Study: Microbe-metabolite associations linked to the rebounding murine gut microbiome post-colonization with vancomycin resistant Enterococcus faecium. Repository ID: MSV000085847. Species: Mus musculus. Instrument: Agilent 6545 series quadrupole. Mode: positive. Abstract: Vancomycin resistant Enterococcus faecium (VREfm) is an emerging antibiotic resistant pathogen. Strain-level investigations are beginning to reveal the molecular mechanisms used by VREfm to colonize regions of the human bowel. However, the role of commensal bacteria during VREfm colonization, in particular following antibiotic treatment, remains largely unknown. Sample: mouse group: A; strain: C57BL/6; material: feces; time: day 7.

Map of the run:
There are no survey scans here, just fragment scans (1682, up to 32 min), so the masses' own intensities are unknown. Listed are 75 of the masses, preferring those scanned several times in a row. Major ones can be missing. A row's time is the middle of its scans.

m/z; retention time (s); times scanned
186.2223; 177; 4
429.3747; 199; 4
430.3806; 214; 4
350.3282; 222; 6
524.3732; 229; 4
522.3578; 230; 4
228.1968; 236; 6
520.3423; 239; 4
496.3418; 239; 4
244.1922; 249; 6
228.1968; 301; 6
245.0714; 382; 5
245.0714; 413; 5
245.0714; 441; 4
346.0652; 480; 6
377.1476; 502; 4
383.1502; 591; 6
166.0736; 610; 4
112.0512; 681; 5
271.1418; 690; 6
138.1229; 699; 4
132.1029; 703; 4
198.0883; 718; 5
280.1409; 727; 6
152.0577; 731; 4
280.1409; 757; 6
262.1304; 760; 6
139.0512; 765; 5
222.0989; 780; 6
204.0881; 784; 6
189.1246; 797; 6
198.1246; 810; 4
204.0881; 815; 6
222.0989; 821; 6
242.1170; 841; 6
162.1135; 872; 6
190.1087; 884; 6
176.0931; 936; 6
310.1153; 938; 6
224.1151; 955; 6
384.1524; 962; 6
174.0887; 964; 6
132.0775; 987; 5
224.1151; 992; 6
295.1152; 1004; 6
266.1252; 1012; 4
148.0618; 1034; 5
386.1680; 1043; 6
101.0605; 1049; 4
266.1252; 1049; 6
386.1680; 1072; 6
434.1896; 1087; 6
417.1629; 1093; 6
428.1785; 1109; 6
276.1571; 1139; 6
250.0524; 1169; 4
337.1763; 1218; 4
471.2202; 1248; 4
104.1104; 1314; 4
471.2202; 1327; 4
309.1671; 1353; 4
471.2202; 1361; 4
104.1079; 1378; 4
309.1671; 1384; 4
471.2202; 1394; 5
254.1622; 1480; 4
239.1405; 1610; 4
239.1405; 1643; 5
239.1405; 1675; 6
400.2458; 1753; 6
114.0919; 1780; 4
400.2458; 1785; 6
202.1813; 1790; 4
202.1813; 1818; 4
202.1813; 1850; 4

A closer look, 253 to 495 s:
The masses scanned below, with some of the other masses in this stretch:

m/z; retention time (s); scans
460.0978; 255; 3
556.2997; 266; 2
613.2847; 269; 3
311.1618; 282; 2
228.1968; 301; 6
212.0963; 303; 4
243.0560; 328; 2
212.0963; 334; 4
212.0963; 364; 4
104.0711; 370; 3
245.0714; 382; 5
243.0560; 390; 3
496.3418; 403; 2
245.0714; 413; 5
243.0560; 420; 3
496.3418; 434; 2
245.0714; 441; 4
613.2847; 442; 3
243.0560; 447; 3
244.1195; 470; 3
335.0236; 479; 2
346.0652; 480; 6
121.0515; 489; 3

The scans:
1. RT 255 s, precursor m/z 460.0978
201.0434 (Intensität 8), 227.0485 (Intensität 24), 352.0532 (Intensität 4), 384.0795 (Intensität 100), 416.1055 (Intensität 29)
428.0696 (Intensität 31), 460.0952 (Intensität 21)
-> C16H22N5O7S2+; most likely C16H21N5O7S2 as [M+H]+. No structure assigned. A better scan would help confirm this. Estimated probability 0.82.
Peak assignments: m/z 227.0485 C9H11N2O3S+; m/z 352.0532 C13H14N5O3S2+; m/z 384.0795 C14H18N5O4S2+; m/z 416.1055 C15H22N5O5S2+; m/z 428.0696 C15H18N5O6S2+; m/z 460.0952 precursor

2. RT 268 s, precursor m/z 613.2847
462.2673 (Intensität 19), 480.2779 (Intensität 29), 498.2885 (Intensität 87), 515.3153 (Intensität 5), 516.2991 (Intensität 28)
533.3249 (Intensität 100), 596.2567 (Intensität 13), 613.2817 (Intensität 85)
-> Tentatively 3-Sulfocholyltaurine, CC(CCC(=O)NCCS(=O)(=O)O)C1CCC2C3C(O)CC4CC(OS(=O)(=O)O)CCC4(C)C3CC(O)C12C or a related isomer (C26H45NO10S2, [M+NH4]+). Estimated probability 0.52. Likely class: Steroids and steroid derivatives.
Ranked candidates for C26H45NO10S2 [M+NH4]+: 3-Sulfocholyltaurine, CC(CCC(=O)NCCS(=O)(=O)O)C1CCC2C3C(O)CC4CC(OS(=O)(=O)O)CCC4(C)C3CC(O)C12C 0.12; CC(CCC(=O)NCCS(=O)(=O)O)C1CCC2C3C(OS(=O)(=O)O)CC4CC(O)CCC4(C)C3CC(O)C12C 0.10; CC(CCC(=O)NCCS(=O)(=O)O)C1CCC2C3C(OS(=O)(=O)O)C(O)C4CC(O)CCC4(C)C3CCC12C 0.04; other 0.74
Peak assignments: m/z 462.2673 C22H40NO9+; m/z 480.2779 C22H42NO10+; m/z 515.3153 C26H47N2O6S+; m/z 516.2991 C26H46NO7S+; m/z 533.3249 C26H49N2O7S+; m/z 596.2567 C26H46NO10S2+; m/z 613.2817 precursor

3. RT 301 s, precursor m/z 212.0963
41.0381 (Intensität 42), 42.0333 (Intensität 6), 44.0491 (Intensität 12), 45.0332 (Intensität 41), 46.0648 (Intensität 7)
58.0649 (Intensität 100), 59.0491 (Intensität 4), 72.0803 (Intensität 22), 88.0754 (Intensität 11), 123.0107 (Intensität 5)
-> [M]+ of C7H18NO4S, probably C[N+](C)(CCO)CCCS(=O)(=O)[O-]. Estimated probability 0.81. Likely class: Organic sulfonic acids and derivatives.
Ranked candidates for C7H17NO4S [M]+: C[N+](C)(CCO)CCCS(=O)(=O)[O-] 0.81; other 0.19
Peak assignments: m/z 41.0381 C3H5+; m/z 42.0333 C2H4N+; m/z 44.0491 C2H6N+; m/z 45.0332 C2H5O+; m/z 46.0648 C2H8N+; m/z 58.0649 C3H8N+ dimethyliminium; m/z 59.0491 C3H7O+; m/z 72.0803 C4H10N+; m/z 88.0754 C4H10NO+; m/z 123.0107 C3H7O3S+

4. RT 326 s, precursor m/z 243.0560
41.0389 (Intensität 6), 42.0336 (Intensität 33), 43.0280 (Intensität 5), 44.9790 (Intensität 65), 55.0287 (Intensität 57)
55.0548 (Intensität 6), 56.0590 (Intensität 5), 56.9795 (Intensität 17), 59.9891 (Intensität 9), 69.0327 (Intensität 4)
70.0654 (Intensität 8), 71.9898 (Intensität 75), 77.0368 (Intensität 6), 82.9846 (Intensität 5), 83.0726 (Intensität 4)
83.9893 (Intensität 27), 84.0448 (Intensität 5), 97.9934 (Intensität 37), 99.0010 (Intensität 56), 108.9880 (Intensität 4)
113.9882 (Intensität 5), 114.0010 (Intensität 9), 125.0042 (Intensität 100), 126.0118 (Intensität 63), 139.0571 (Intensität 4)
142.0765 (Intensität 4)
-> [M+H]+ of C8H10N4O3S; best candidate, uncertain: CON=C(C(=O)NCC=O)c1csc(N)n1. Estimated probability 0.66. Likely class: Azoles.
Ranked candidates for C8H10N4O3S [M+H]+: CON=C(C(=O)NCC=O)c1csc(N)n1 0.66; other 0.34
Peak assignments: m/z 41.0389 C3H5+; m/z 42.0336 C2H4N+; m/z 44.9790 CHS+; m/z 55.0287 C2H3N2+; m/z 55.0548 C4H7+; m/z 56.9795 C2HS+; m/z 69.0327 C4H5O+; m/z 70.0654 C4H8N+; m/z 71.9898 C2H2NS+; m/z 83.9893 C3H2NS+; m/z 84.0448 C4H6NO+; m/z 97.9934 C3H2N2S+•; m/z 99.0010 C3H3N2S+; m/z 114.0010 C4H4NOS+; m/z 125.0042 C4H3N3S+•; m/z 126.0118 C4H4N3S+

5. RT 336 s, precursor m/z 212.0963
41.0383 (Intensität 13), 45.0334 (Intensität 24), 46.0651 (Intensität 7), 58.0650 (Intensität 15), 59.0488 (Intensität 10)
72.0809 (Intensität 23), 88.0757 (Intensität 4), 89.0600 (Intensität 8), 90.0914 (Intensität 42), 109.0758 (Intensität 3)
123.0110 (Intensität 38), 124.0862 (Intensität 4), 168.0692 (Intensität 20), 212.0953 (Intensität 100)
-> Composition C7H18NO4S+; not identified further. Estimated probability 1.00. Likely class: Organic sulfonic acids and derivatives.
Peak assignments: m/z 41.0383 C3H5+; m/z 45.0334 C2H5O+; m/z 46.0651 C2H8N+; m/z 58.0650 C3H8N+; m/z 59.0488 C3H7O+; m/z 72.0809 C4H10N+; m/z 88.0757 C4H10NO+; m/z 89.0600 C4H9O2+; m/z 90.0914 C4H12NO+; m/z 123.0110 C3H7O3S+; m/z 168.0692 C5H14NO3S+; m/z 212.0953 precursor

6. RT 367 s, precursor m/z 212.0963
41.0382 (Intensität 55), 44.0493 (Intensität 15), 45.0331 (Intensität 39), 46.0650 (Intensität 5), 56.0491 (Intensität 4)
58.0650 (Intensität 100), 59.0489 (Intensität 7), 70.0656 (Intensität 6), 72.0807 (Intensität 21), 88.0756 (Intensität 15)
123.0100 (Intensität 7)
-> [M]+ of C7H18NO4S, probably C[N+](C)(CCO)CCCS(=O)(=O)[O-]. Estimated probability 0.81. Likely class: Organic sulfonic acids and derivatives.
Ranked candidates for C7H17NO4S [M]+: C[N+](C)(CCO)CCCS(=O)(=O)[O-] 0.81; other 0.19
Peak assignments: m/z 41.0382 C3H5+; m/z 44.0493 C2H6N+; m/z 45.0331 C2H5O+; m/z 46.0650 C2H8N+; m/z 56.0491 C3H6N+; m/z 58.0650 C3H8N+ dimethyliminium; m/z 59.0489 C3H7O+; m/z 70.0656 C4H8N+; m/z 72.0807 C4H10N+; m/z 88.0756 C4H10NO+; m/z 123.0100 C3H7O3S+

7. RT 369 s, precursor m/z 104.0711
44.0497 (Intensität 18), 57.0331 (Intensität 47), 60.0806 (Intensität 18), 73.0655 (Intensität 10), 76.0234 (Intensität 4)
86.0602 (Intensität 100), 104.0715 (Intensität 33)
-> [M+H]+ of C4H9NO2; best candidate, uncertain: 3-aminoisobutanoic acid, CC(CN)C(=O)O. Estimated probability 0.66.
Ranked candidates for C4H9NO2 [M+H]+: 3-aminoisobutanoic acid, CC(CN)C(=O)O 0.66; other 0.34
Peak assignments: m/z 44.0497 C2H6N+; m/z 57.0331 C3H5O+; m/z 60.0806 C3H10N+; m/z 86.0602 C4H8NO+; m/z 104.0715 precursor

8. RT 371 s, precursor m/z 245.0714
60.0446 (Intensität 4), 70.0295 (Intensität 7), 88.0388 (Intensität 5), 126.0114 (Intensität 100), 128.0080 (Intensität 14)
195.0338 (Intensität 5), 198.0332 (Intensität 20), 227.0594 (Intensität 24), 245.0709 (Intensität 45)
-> [M+H]+ of C8H12N4O3S; best candidate, uncertain: CON=C(C(=O)NCCO)c1csc(N)n1. Estimated probability 0.54.
Ranked candidates for C8H12N4O3S [M+H]+: CON=C(C(=O)NCCO)c1csc(N)n1 0.54; other 0.46
Peak assignments: m/z 60.0446 C2H6NO+; m/z 70.0295 C3H4NO+; m/z 88.0388 C3H6NO2+; m/z 126.0114 C4H4N3S+; m/z 128.0080 C3H2N3O3+; m/z 195.0338 C7H7N4OS+; m/z 198.0332 C7H8N3O2S+; m/z 227.0594 C8H11N4O2S+; m/z 245.0709 precursor

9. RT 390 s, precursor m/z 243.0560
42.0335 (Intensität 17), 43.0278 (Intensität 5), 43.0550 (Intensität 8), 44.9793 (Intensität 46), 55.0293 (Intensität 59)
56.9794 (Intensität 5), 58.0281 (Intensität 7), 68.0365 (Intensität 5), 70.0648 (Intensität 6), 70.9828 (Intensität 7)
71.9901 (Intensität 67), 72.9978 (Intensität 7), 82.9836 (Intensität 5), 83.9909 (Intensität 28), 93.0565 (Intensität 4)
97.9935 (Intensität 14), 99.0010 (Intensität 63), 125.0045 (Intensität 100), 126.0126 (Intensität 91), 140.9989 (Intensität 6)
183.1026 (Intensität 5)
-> [M+H]+ of C8H10N4O3S; best candidate, uncertain: CON=C(C(=O)NCC=O)c1csc(N)n1. Estimated probability 0.68. Likely class: Azoles.
Ranked candidates for C8H10N4O3S [M+H]+: CON=C(C(=O)NCC=O)c1csc(N)n1 0.68; other 0.32
Peak assignments: m/z 42.0335 C2H4N+; m/z 43.0550 C3H7+; m/z 44.9793 CHS+; m/z 55.0293 C2H3N2+; m/z 56.9794 C2HS+; m/z 58.0281 C2H4NO+; m/z 70.0648 C4H8N+; m/z 71.9901 C2H2NS+; m/z 83.9909 C3H2NS+; m/z 97.9935 C3H2N2S+•; m/z 99.0010 C3H3N2S+; m/z 125.0045 C6H5OS+; m/z 126.0126 C4H4N3S+

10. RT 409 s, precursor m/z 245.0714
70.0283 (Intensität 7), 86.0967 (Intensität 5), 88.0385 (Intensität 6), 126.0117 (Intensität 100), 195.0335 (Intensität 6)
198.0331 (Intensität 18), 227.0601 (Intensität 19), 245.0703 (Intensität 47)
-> [M+H]+ of C8H12N4O3S; best candidate, uncertain: CON=C(C(=O)NCCO)c1csc(N)n1. Estimated probability 0.54.
Ranked candidates for C8H12N4O3S [M+H]+: CON=C(C(=O)NCCO)c1csc(N)n1 0.54; other 0.46
Peak assignments: m/z 70.0283 C3H4NO+; m/z 86.0967 C5H12N+; m/z 88.0385 C3H6NO2+; m/z 126.0117 C4H4N3S+; m/z 195.0335 C7H7N4OS+; m/z 198.0331 C7H8N3O2S+; m/z 227.0601 C8H11N4O2S+; m/z 245.0703 precursor

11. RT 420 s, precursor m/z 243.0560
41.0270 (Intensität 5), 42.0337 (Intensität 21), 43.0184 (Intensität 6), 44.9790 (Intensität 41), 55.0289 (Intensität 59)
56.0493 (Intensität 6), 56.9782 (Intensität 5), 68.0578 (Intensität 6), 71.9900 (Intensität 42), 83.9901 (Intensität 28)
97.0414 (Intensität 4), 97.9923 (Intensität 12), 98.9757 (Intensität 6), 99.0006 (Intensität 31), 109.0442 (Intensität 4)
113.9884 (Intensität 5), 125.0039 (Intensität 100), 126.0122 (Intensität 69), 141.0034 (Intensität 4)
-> [M+H]+ of C8H10N4O3S; best candidate, uncertain: CON=C(C(=O)NCC=O)c1csc(N)n1. Estimated probability 0.66. Likely class: Azoles.
Ranked candidates for C8H10N4O3S [M+H]+: CON=C(C(=O)NCC=O)c1csc(N)n1 0.66; other 0.34
Peak assignments: m/z 42.0337 C2H4N+; m/z 43.0184 C2H3O+; m/z 44.9790 CHS+; m/z 55.0289 C2H3N2+; m/z 56.0493 C3H6N+; m/z 71.9900 C2H2NS+; m/z 83.9901 C3H2NS+; m/z 97.9923 C3H2N2S+•; m/z 99.0006 C3H3N2S+; m/z 125.0039 C4H3N3S+•; m/z 126.0122 C4H4N3S+

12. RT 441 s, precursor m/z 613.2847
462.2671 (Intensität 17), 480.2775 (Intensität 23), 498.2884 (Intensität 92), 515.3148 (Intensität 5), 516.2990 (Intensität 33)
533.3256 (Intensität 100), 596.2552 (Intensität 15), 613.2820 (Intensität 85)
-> Tentatively 3-Sulfocholyltaurine, CC(CCC(=O)NCCS(=O)(=O)O)C1CCC2C3C(O)CC4CC(OS(=O)(=O)O)CCC4(C)C3CC(O)C12C or a related isomer (C26H45NO10S2, [M+NH4]+). Estimated probability 0.52. Likely class: Steroids and steroid derivatives.
Ranked candidates for C26H45NO10S2 [M+NH4]+: 3-Sulfocholyltaurine, CC(CCC(=O)NCCS(=O)(=O)O)C1CCC2C3C(O)CC4CC(OS(=O)(=O)O)CCC4(C)C3CC(O)C12C 0.19; CC(CCC(=O)NCCS(=O)(=O)O)C1CCC2C3C(OS(=O)(=O)O)CC4CC(O)CCC4(C)C3CC(O)C12C 0.10; CC(CCC(=O)NCCS(=O)(=O)O)C1CCC2C3C(OS(=O)(=O)O)C(O)C4CC(O)CCC4(C)C3CCC12C 0.04; other 0.67
Peak assignments: m/z 515.3148 C26H47N2O6S+; m/z 516.2990 C26H46NO7S+; m/z 533.3256 C26H49N2O7S+; m/z 596.2552 C26H46NO10S2+; m/z 613.2820 precursor

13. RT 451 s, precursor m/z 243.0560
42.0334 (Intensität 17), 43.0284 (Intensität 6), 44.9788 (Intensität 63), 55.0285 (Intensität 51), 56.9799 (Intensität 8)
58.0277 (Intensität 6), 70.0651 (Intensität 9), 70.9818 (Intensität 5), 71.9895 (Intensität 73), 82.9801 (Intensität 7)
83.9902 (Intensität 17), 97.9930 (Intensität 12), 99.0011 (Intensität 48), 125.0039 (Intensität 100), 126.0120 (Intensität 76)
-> [M+H]+ of C8H10N4O3S; best candidate, uncertain: CON=C(C(=O)NCC=O)c1csc(N)n1. Estimated probability 0.68. Likely class: Azoles.
Ranked candidates for C8H10N4O3S [M+H]+: CON=C(C(=O)NCC=O)c1csc(N)n1 0.68; other 0.32
Peak assignments: m/z 42.0334 C2H4N+; m/z 44.9788 CHS+; m/z 55.0285 C2H3N2+; m/z 56.9799 C2HS+; m/z 70.0651 C4H8N+; m/z 71.9895 C2H2NS+; m/z 82.9801 H3O3S+; m/z 83.9902 C3H2NS+; m/z 97.9930 C3H2N2S+•; m/z 99.0011 C3H3N2S+; m/z 125.0039 C4H3N3S+•; m/z 126.0120 C4H4N3S+

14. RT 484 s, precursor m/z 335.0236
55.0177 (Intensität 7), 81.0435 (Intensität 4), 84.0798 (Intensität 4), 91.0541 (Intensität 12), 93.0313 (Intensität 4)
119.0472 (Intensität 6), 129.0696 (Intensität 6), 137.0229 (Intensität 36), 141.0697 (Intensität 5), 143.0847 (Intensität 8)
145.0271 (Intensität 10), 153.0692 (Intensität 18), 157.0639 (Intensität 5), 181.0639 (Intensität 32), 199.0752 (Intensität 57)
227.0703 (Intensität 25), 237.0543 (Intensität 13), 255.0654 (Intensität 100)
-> Tentatively [3-(4-hydroxyphenyl)-4-oxochromen-7-yl] hydrogen sulfate, O=c1c(-c2ccc(O)cc2)coc2cc(OS(=O)(=O)O)ccc12 or a related isomer (C15H10O7S, [M+H]+). Estimated probability 0.50. Likely class: Isoflavonoids.
Ranked candidates for C15H10O7S [M+H]+: [3-(4-hydroxyphenyl)-4-oxochromen-7-yl] hydrogen sulfate, O=c1c(-c2ccc(O)cc2)coc2cc(OS(=O)(=O)O)ccc12 0.15; other 0.85
Peak assignments: m/z 55.0177 C3H3O+; m/z 91.0541 C7H7+; m/z 137.0229 C7H5O3+; m/z 141.0697 C11H9+; m/z 153.0692 C12H9+; m/z 157.0639 C11H9O+; m/z 181.0639 C13H9O+; m/z 199.0752 C13H11O2+; m/z 227.0703 C14H11O3+; m/z 237.0543 C15H9O3+; m/z 255.0654 C15H11O4+

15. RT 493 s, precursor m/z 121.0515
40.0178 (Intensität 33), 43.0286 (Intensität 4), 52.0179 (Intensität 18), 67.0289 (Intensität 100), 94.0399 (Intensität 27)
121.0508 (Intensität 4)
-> Level 2: Purine | C5H4N4 | [M+H]+ | c1ncc2nc[nH]c2n1. Compound class: Organoheterocyclic compounds / Imidazopyrimidines.
Peak assignments: m/z 40.0178 C2H2N+; m/z 52.0179 C3H2N+; m/z 67.0289 C3H3N2+; m/z 94.0399 C4H4N3+; m/z 121.0508 precursor

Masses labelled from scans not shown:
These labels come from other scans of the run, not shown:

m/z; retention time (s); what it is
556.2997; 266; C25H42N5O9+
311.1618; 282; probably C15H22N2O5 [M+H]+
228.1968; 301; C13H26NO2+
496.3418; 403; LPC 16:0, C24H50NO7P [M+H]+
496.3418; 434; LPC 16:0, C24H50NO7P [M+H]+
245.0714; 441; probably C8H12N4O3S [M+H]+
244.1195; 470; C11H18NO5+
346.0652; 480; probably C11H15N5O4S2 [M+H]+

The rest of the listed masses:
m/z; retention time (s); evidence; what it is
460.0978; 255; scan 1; probably C16H21N5O7S2 [M+H]+
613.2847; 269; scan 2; tentatively 3-Sulfocholyltaurine or an isomer, C26H45NO10S2 [M+NH4]+
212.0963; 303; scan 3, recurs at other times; likely C[N+](C)(CCO)CCCS(=O)(=O)[O-], C7H18NO4S [M]+, usually a lab contaminant (perhaps background, or a peak's tail)
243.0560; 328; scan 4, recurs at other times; tentatively CON=C(C(=O)NCC=O)c1csc(N)n1, C8H10N4O3S [M+H]+ (perhaps background, or a peak's tail)
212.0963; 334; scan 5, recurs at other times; C7H18NO4S+ (perhaps background, or a peak's tail)
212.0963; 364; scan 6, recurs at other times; likely C[N+](C)(CCO)CCCS(=O)(=O)[O-], C7H18NO4S [M]+, usually a lab contaminant (perhaps background, or a peak's tail)
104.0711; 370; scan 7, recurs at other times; tentatively 3-aminoisobutanoic acid, C4H9NO2 [M+H]+ (perhaps background, or a peak's tail)
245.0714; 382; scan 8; tentatively CON=C(C(=O)NCCO)c1csc(N)n1, C8H12N4O3S [M+H]+
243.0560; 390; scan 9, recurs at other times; tentatively CON=C(C(=O)NCC=O)c1csc(N)n1, C8H10N4O3S [M+H]+ (perhaps background, or a peak's tail)
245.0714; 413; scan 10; tentatively CON=C(C(=O)NCCO)c1csc(N)n1, C8H12N4O3S [M+H]+
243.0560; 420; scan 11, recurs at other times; tentatively CON=C(C(=O)NCC=O)c1csc(N)n1, C8H10N4O3S [M+H]+ (perhaps background, or a peak's tail)
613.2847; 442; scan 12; tentatively 3-Sulfocholyltaurine or an isomer, C26H45NO10S2 [M+NH4]+
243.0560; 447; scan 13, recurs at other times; tentatively CON=C(C(=O)NCC=O)c1csc(N)n1, C8H10N4O3S [M+H]+ (perhaps background, or a peak's tail)
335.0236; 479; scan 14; tentatively [3-(4-hydroxyphenyl)-4-oxochromen-7-yl] hydrogen sulfate or an isomer, C15H10O7S [M+H]+
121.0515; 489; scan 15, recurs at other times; putatively Purine, C5H4N4 [M+H]+ (perhaps background, or a peak's tail)